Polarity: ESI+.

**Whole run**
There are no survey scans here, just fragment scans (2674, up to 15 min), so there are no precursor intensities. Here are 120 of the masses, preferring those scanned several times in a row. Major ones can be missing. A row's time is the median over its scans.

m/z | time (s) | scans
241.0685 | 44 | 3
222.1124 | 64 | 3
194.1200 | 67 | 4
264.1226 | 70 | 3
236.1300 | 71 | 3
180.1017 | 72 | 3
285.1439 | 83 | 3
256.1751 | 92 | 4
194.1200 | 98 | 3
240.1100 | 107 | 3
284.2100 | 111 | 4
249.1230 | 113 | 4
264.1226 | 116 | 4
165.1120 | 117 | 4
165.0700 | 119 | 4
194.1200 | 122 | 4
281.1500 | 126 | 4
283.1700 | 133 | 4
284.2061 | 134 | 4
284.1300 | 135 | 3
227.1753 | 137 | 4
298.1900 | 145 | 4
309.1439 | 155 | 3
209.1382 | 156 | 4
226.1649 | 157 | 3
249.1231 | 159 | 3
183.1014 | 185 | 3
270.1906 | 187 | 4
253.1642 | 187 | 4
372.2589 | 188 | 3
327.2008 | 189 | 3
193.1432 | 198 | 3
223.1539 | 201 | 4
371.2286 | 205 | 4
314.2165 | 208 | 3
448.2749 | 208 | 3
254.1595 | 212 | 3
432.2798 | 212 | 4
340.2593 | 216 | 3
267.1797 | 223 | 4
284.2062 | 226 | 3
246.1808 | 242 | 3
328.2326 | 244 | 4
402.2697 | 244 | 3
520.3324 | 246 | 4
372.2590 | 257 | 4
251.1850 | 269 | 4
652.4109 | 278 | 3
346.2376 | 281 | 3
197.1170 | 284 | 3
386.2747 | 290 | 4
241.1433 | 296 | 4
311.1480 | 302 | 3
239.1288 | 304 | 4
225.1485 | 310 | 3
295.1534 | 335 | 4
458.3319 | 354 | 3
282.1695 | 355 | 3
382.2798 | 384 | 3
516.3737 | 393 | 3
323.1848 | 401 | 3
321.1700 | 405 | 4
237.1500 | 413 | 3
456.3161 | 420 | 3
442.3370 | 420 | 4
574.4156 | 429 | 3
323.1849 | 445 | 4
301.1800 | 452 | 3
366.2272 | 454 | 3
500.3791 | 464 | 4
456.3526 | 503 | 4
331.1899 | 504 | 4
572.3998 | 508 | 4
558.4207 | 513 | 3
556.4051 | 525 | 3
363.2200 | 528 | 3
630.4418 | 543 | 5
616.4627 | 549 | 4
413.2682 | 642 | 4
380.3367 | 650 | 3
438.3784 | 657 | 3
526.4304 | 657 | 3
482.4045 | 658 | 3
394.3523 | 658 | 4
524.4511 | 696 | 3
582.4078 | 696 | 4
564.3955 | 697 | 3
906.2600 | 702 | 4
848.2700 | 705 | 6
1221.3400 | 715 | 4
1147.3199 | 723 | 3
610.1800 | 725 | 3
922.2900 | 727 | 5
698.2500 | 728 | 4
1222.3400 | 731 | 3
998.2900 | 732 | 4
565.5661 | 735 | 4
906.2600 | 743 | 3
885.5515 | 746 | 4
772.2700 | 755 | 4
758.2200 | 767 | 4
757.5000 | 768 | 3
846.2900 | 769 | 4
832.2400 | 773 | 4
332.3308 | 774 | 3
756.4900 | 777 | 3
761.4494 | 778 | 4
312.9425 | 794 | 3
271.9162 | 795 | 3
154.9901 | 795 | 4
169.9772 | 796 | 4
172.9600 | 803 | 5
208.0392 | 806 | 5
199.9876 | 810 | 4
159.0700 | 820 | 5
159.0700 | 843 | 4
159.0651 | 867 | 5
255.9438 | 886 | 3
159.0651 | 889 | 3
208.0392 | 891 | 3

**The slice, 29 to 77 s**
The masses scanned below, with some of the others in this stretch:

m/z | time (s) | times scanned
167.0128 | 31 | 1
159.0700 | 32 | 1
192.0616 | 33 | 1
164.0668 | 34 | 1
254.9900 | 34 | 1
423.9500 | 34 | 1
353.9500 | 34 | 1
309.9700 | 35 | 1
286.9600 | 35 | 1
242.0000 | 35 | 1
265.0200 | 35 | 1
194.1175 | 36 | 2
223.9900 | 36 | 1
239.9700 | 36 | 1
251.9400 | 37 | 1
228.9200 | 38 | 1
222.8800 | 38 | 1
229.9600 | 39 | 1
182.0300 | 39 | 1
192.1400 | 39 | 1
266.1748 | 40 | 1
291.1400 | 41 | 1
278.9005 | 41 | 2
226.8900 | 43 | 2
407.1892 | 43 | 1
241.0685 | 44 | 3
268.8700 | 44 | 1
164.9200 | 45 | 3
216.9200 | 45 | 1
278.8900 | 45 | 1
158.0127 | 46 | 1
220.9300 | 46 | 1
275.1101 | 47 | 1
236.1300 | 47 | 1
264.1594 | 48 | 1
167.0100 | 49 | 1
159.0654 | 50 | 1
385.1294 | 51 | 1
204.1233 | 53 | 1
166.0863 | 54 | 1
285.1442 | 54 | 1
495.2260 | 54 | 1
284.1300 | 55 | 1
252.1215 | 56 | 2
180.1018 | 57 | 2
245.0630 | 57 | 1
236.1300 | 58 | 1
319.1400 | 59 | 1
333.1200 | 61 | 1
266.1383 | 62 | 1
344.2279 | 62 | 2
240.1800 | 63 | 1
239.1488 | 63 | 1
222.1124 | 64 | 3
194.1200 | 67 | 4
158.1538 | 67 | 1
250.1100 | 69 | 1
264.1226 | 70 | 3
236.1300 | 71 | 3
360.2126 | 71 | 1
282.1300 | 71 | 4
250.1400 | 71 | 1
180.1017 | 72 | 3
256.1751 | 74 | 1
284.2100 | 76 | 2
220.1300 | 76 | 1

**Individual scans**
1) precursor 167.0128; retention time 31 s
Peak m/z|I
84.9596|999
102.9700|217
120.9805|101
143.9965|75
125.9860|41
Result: Reads as inorganic or metal-containing ion.

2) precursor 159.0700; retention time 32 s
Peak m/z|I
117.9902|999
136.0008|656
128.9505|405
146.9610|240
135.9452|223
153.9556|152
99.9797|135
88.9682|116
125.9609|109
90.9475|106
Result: Reads as inorganic or metal-containing ion. A better scan would help confirm this.

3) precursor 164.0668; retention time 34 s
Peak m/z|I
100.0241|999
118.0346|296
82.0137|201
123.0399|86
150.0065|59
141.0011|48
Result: Reads as magnesium adduct ion (MgC6H10N3O+).

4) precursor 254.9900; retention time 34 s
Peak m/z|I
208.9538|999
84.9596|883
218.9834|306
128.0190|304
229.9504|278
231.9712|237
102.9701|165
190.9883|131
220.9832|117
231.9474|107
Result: Reads as inorganic or metal-containing ion.

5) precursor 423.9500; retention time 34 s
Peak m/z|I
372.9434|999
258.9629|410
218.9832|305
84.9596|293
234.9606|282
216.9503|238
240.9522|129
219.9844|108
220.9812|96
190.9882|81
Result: Reads as inorganic or metal-containing ion.

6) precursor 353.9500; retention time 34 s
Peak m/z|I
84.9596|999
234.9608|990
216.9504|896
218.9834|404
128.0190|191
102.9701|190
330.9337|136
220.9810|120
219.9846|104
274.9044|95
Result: Reads as inorganic or metal-containing ion.

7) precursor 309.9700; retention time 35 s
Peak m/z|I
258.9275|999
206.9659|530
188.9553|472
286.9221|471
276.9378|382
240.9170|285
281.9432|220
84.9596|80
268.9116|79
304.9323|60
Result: Reads as inorganic or metal-containing ion.

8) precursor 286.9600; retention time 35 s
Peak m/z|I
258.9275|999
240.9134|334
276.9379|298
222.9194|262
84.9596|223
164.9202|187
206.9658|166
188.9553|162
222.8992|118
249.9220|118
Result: Reads as inorganic or metal-containing ion.

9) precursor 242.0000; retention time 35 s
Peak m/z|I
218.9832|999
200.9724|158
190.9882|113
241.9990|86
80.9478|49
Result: Reads as inorganic or metal-containing ion.

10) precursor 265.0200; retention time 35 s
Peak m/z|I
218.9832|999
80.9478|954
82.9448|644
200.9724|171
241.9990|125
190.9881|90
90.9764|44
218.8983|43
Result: Reads as inorganic or metal-containing ion.

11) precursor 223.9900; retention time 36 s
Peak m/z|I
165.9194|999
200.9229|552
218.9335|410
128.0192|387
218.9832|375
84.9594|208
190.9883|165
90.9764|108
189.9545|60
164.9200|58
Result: Reads as inorganic or metal-containing ion.

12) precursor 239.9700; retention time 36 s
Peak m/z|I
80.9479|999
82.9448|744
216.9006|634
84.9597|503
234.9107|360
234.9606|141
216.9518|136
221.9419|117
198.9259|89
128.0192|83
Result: Reads as inorganic or metal-containing ion.

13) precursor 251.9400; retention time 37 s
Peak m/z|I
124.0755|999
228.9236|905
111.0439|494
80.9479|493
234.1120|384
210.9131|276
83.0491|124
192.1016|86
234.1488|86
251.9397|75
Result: Reads as inorganic or metal-containing ion. A better scan would help confirm this.

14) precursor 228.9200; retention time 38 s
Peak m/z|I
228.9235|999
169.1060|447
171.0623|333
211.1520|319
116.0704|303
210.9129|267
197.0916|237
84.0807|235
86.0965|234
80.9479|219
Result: Unknown.

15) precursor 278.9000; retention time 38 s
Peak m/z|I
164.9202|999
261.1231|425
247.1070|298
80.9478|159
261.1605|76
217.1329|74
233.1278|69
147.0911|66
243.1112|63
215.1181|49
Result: Reads as inorganic or metal-containing ion. A better scan would help confirm this.

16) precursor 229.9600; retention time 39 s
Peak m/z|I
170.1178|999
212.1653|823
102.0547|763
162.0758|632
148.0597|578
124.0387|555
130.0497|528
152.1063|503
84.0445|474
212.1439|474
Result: Reads as inorganic or metal-containing ion. A better scan would help confirm this.

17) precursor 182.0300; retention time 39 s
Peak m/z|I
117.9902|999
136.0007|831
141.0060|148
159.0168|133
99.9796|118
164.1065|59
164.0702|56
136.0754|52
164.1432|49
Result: Ranked ion formulas (unconfirmed): C5H12NO2S2+, score 0.17.

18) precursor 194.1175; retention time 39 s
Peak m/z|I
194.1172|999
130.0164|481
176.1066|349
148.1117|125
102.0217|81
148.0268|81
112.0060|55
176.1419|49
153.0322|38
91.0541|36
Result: Ion formula probably C11H16NO2+.

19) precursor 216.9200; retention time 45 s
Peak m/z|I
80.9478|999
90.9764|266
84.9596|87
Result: Reads as inorganic or metal-containing ion. A better scan would help confirm this.

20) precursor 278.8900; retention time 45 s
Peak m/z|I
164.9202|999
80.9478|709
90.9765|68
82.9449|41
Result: Reads as inorganic or metal-containing ion.

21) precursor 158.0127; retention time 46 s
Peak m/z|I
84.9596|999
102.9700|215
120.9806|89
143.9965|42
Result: Reads as calcium adduct ion (CaC4H8NO3+).

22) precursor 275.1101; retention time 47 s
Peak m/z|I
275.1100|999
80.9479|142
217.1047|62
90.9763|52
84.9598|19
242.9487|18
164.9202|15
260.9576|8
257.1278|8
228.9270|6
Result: Reads as inorganic or metal-containing ion.

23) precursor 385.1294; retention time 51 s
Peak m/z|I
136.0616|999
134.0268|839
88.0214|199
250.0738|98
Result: C14H20N6O5S, seen as [M+H]+. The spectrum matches S-adenosylhomocysteine, Nc1ncnc2c1ncn2C1OC(CSCCC(N)C(=O)O)C(O)C1O (MSI level 2).
Assigned peaks: 88.0214 C3H6NS+; 134.0268 C4H8NO2S+ from *SCCC(N)C(=O)O; 136.0616 C5H6N5+ protonated adenine; 250.0738 C9H16NO5S+ from *C1OC(CSCCC(N)C(=O)O)C(O)C1O

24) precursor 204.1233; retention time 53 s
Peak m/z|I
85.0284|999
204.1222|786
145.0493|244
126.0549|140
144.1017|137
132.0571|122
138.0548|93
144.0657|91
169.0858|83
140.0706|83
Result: The ion is C9H18NO4+.
Assigned peaks: 85.0284 C4H5O2+ (loss of C5H13NO2); 126.0549 C6H8NO2+; 132.0571 C9H8O+•; 138.0548 C7H8NO2+; 140.0706 C7H10NO2+; 144.0657 C6H10NO3+ (loss of C3H8O); 144.1017 C7H14NO2+ (loss of C2H4O2); 145.0493 C6H9O4+ (loss of C3H9N); 169.0858 C9H13O3+ (loss of H2O + NH3); 204.1222 precursor

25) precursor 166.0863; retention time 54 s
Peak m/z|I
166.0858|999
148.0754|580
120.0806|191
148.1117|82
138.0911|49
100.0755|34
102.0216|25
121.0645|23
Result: Ion C9H12NO2+, likely [M+H]+ of C9H11NO2; structure open.
Assigned peaks: 100.0755 C5H10NO+ (loss of C4H2O); 120.0806 C8H10N+ (loss of CH2O2); 121.0645 C8H9O+ (loss of CH3NO); 138.0911 C8H12NO+ (loss of CO); 148.0754 C9H10NO+ (loss of H2O); 166.0858 precursor

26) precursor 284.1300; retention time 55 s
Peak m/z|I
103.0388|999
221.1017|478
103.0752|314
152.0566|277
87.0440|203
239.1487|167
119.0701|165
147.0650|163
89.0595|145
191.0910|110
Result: Small ions: 119.0701 C5H11O3+, 103.0752 C5H11O2+, 103.0388 C4H7O3+, 89.0595 C4H9O2+, 87.0440 C4H7O2+.

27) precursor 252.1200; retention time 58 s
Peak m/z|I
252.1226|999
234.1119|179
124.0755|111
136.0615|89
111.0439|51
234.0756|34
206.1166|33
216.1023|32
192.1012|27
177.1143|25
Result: Ion formula probably C13H18NO4+.
Assigned peaks: 111.0439 C6H7O2+ (loss of C7H11NO2); 124.0755 C7H10NO+ (loss of C6H8O3); 177.1143 C11H15NO+•; 192.1012 C11H14NO2+ (loss of C2H4O2); 206.1166 C12H16NO2+ (loss of CH2O2); 216.1023 C13H14NO2+ (loss of 2 H2O); 234.1119 C13H16NO3+ (loss of H2O); 252.1226 precursor

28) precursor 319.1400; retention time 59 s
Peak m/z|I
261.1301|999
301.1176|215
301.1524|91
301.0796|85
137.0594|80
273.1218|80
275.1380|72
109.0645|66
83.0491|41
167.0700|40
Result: Small ions: 137.0594 C8H9O2+, 109.0645 C7H9O+.

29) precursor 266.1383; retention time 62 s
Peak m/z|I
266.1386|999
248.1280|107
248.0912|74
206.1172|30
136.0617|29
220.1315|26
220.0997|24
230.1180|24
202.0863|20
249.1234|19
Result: The ion is C14H20NO4+.
Assigned peaks: 202.0863 C12H12NO2+; 206.1172 C12H16NO2+ (loss of C2H4O2); 230.1180 C14H16NO2+ (loss of 2 H2O); 248.1280 C14H18NO3+ (loss of H2O); 266.1386 precursor

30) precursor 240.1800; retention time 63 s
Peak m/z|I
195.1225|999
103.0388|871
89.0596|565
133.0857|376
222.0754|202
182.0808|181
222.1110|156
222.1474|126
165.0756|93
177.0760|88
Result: Ion C10H26NO5+, likely [M+NH4]+ of C10H22O5; structure open.
Assigned peaks: 89.0596 C4H9O2+; 103.0388 C4H7O3+; 195.1225 C8H19O5+ (loss of C2H7N)

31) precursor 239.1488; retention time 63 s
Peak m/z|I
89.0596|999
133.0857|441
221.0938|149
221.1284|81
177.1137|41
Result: Small ions: 89.0596 C4H9O2+. Ranked ion formulas (unconfirmed): C10H23O6+, score 0.68. If right, neutral C10H22O6, [M+H]+. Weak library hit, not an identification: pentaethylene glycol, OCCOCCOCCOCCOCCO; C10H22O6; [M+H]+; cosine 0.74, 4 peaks.

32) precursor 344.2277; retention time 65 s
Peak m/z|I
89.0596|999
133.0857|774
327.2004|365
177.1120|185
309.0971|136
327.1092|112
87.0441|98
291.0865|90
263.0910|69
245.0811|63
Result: [M+NH4]+ of C14H30O8; probably heptaethylene glycol, OCCOCCOCCOCCOCCOCCOCCO or a near isomer.
Assigned peaks: 87.0441 C4H7O2+; 89.0596 C4H9O2+; 177.1120 C8H17O4+; 327.2004 C14H31O8+ (loss of NH3)
Ranked candidates for C14H30O8 [M+NH4]+: heptaethylene glycol, OCCOCCOCCOCCOCCOCCOCCO: 0.14; something else: 0.86

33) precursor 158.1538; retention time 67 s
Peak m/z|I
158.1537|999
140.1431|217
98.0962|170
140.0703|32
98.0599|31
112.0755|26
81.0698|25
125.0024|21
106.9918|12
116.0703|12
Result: Ion C9H20NO+, likely [M+H]+ of C9H19NO; structure open.
Assigned peaks: 81.0698 C6H9+; 98.0962 C6H12N+ (loss of C3H8O); 140.1431 C9H18N+ (loss of H2O); 158.1537 precursor

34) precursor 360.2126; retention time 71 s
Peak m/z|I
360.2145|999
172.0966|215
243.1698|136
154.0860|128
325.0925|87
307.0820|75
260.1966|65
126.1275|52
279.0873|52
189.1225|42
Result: Ranked ion formulas (unconfirmed): C16H30N3O6+, score 0.73. If right, neutral C16H29N3O6, [M+H]+. If C16H30N3O6+: fragment formulas: 260.1966 C12H26N3O3+, 243.1698 C12H23N2O3+, 189.1225 C8H17N2O3+, 172.0966 C8H14NO3+, 154.0860 C8H12NO2+, 126.1275 C8H16N+.

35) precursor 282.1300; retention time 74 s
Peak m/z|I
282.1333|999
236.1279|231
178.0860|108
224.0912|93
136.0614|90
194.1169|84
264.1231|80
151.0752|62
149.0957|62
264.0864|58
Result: Small ions: 136.0614 C5H6N5+.

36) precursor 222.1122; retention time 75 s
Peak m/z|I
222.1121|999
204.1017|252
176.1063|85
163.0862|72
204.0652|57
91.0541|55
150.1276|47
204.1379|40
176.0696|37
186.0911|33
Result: The ion is C12H16NO3+.
Assigned peaks: 91.0541 C7H7+ (loss of C5H9NO3); 150.1276 C10H16N+ (loss of C2O3); 176.0696 C10H10NO2+ (loss of C2H6O); 176.1063 C11H14NO+ (loss of CH2O2); 186.0911 C12H12NO+ (loss of 2 H2O); 204.1017 C12H14NO2+ (loss of H2O); 222.1121 precursor

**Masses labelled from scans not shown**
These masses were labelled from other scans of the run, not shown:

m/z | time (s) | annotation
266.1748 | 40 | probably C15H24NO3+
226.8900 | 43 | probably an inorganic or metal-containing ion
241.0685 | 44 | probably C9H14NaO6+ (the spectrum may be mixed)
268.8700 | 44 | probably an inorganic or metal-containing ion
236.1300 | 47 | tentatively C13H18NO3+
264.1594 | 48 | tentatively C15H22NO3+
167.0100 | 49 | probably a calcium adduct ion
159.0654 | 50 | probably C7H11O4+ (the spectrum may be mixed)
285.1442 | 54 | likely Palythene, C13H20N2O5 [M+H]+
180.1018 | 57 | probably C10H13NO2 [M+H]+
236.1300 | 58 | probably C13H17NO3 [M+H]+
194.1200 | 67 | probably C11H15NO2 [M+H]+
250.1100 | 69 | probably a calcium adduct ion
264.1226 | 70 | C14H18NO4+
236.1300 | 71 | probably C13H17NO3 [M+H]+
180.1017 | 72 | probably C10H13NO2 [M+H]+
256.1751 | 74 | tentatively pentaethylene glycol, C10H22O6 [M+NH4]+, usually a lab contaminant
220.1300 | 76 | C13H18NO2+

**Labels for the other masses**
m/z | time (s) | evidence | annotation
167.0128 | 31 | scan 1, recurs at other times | probably an inorganic or metal-containing ion (perhaps background, or a peak's tail)
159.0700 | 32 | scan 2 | probably an inorganic or metal-containing ion
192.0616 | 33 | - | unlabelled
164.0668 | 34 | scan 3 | probably a magnesium adduct ion
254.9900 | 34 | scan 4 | probably an inorganic or metal-containing ion
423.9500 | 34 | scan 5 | probably an inorganic or metal-containing ion
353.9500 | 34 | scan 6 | probably an inorganic or metal-containing ion
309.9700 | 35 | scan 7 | probably an inorganic or metal-containing ion
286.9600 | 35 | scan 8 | probably an inorganic or metal-containing ion
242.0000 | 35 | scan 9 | probably an inorganic or metal-containing ion
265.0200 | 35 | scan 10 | probably an inorganic or metal-containing ion
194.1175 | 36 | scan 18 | tentatively C11H16NO2+
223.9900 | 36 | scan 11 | probably an inorganic or metal-containing ion
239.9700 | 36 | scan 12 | probably an inorganic or metal-containing ion
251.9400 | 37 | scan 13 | probably an inorganic or metal-containing ion
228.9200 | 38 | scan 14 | unlabelled
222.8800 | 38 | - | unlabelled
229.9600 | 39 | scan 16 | probably an inorganic or metal-containing ion
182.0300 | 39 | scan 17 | unlabelled
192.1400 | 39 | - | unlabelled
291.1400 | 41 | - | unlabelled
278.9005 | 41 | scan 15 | probably an inorganic or metal-containing ion
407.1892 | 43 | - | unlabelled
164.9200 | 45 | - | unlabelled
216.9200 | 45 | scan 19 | probably an inorganic or metal-containing ion
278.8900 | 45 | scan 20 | probably an inorganic or metal-containing ion
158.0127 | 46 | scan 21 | probably a calcium adduct ion
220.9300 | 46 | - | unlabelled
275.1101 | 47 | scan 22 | probably an inorganic or metal-containing ion
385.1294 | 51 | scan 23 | putatively S-adenosylhomocysteine, C14H20N6O5S [M+H]+
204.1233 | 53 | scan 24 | C9H18NO4+
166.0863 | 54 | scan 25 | probably C9H11NO2 [M+H]+
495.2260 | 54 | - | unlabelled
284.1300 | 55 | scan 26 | unlabelled
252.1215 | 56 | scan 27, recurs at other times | tentatively C13H18NO4+ (perhaps background, or a peak's tail)
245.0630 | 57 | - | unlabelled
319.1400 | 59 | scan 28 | unlabelled
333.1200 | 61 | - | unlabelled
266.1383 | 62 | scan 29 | C14H20NO4+
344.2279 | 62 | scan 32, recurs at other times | likely heptaethylene glycol or an isomer, C14H30O8 [M+NH4]+, usually a lab contaminant (perhaps background, or a peak's tail)
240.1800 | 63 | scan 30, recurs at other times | probably C10H22O5 [M+NH4]+ (perhaps background, or a peak's tail)
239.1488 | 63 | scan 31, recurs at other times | unlabelled (perhaps background, or a peak's tail)
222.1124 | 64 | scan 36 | C12H16NO3+
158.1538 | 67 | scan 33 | probably C9H19NO [M+H]+
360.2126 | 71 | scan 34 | unlabelled
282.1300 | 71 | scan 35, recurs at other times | unlabelled (perhaps background, or a peak's tail)
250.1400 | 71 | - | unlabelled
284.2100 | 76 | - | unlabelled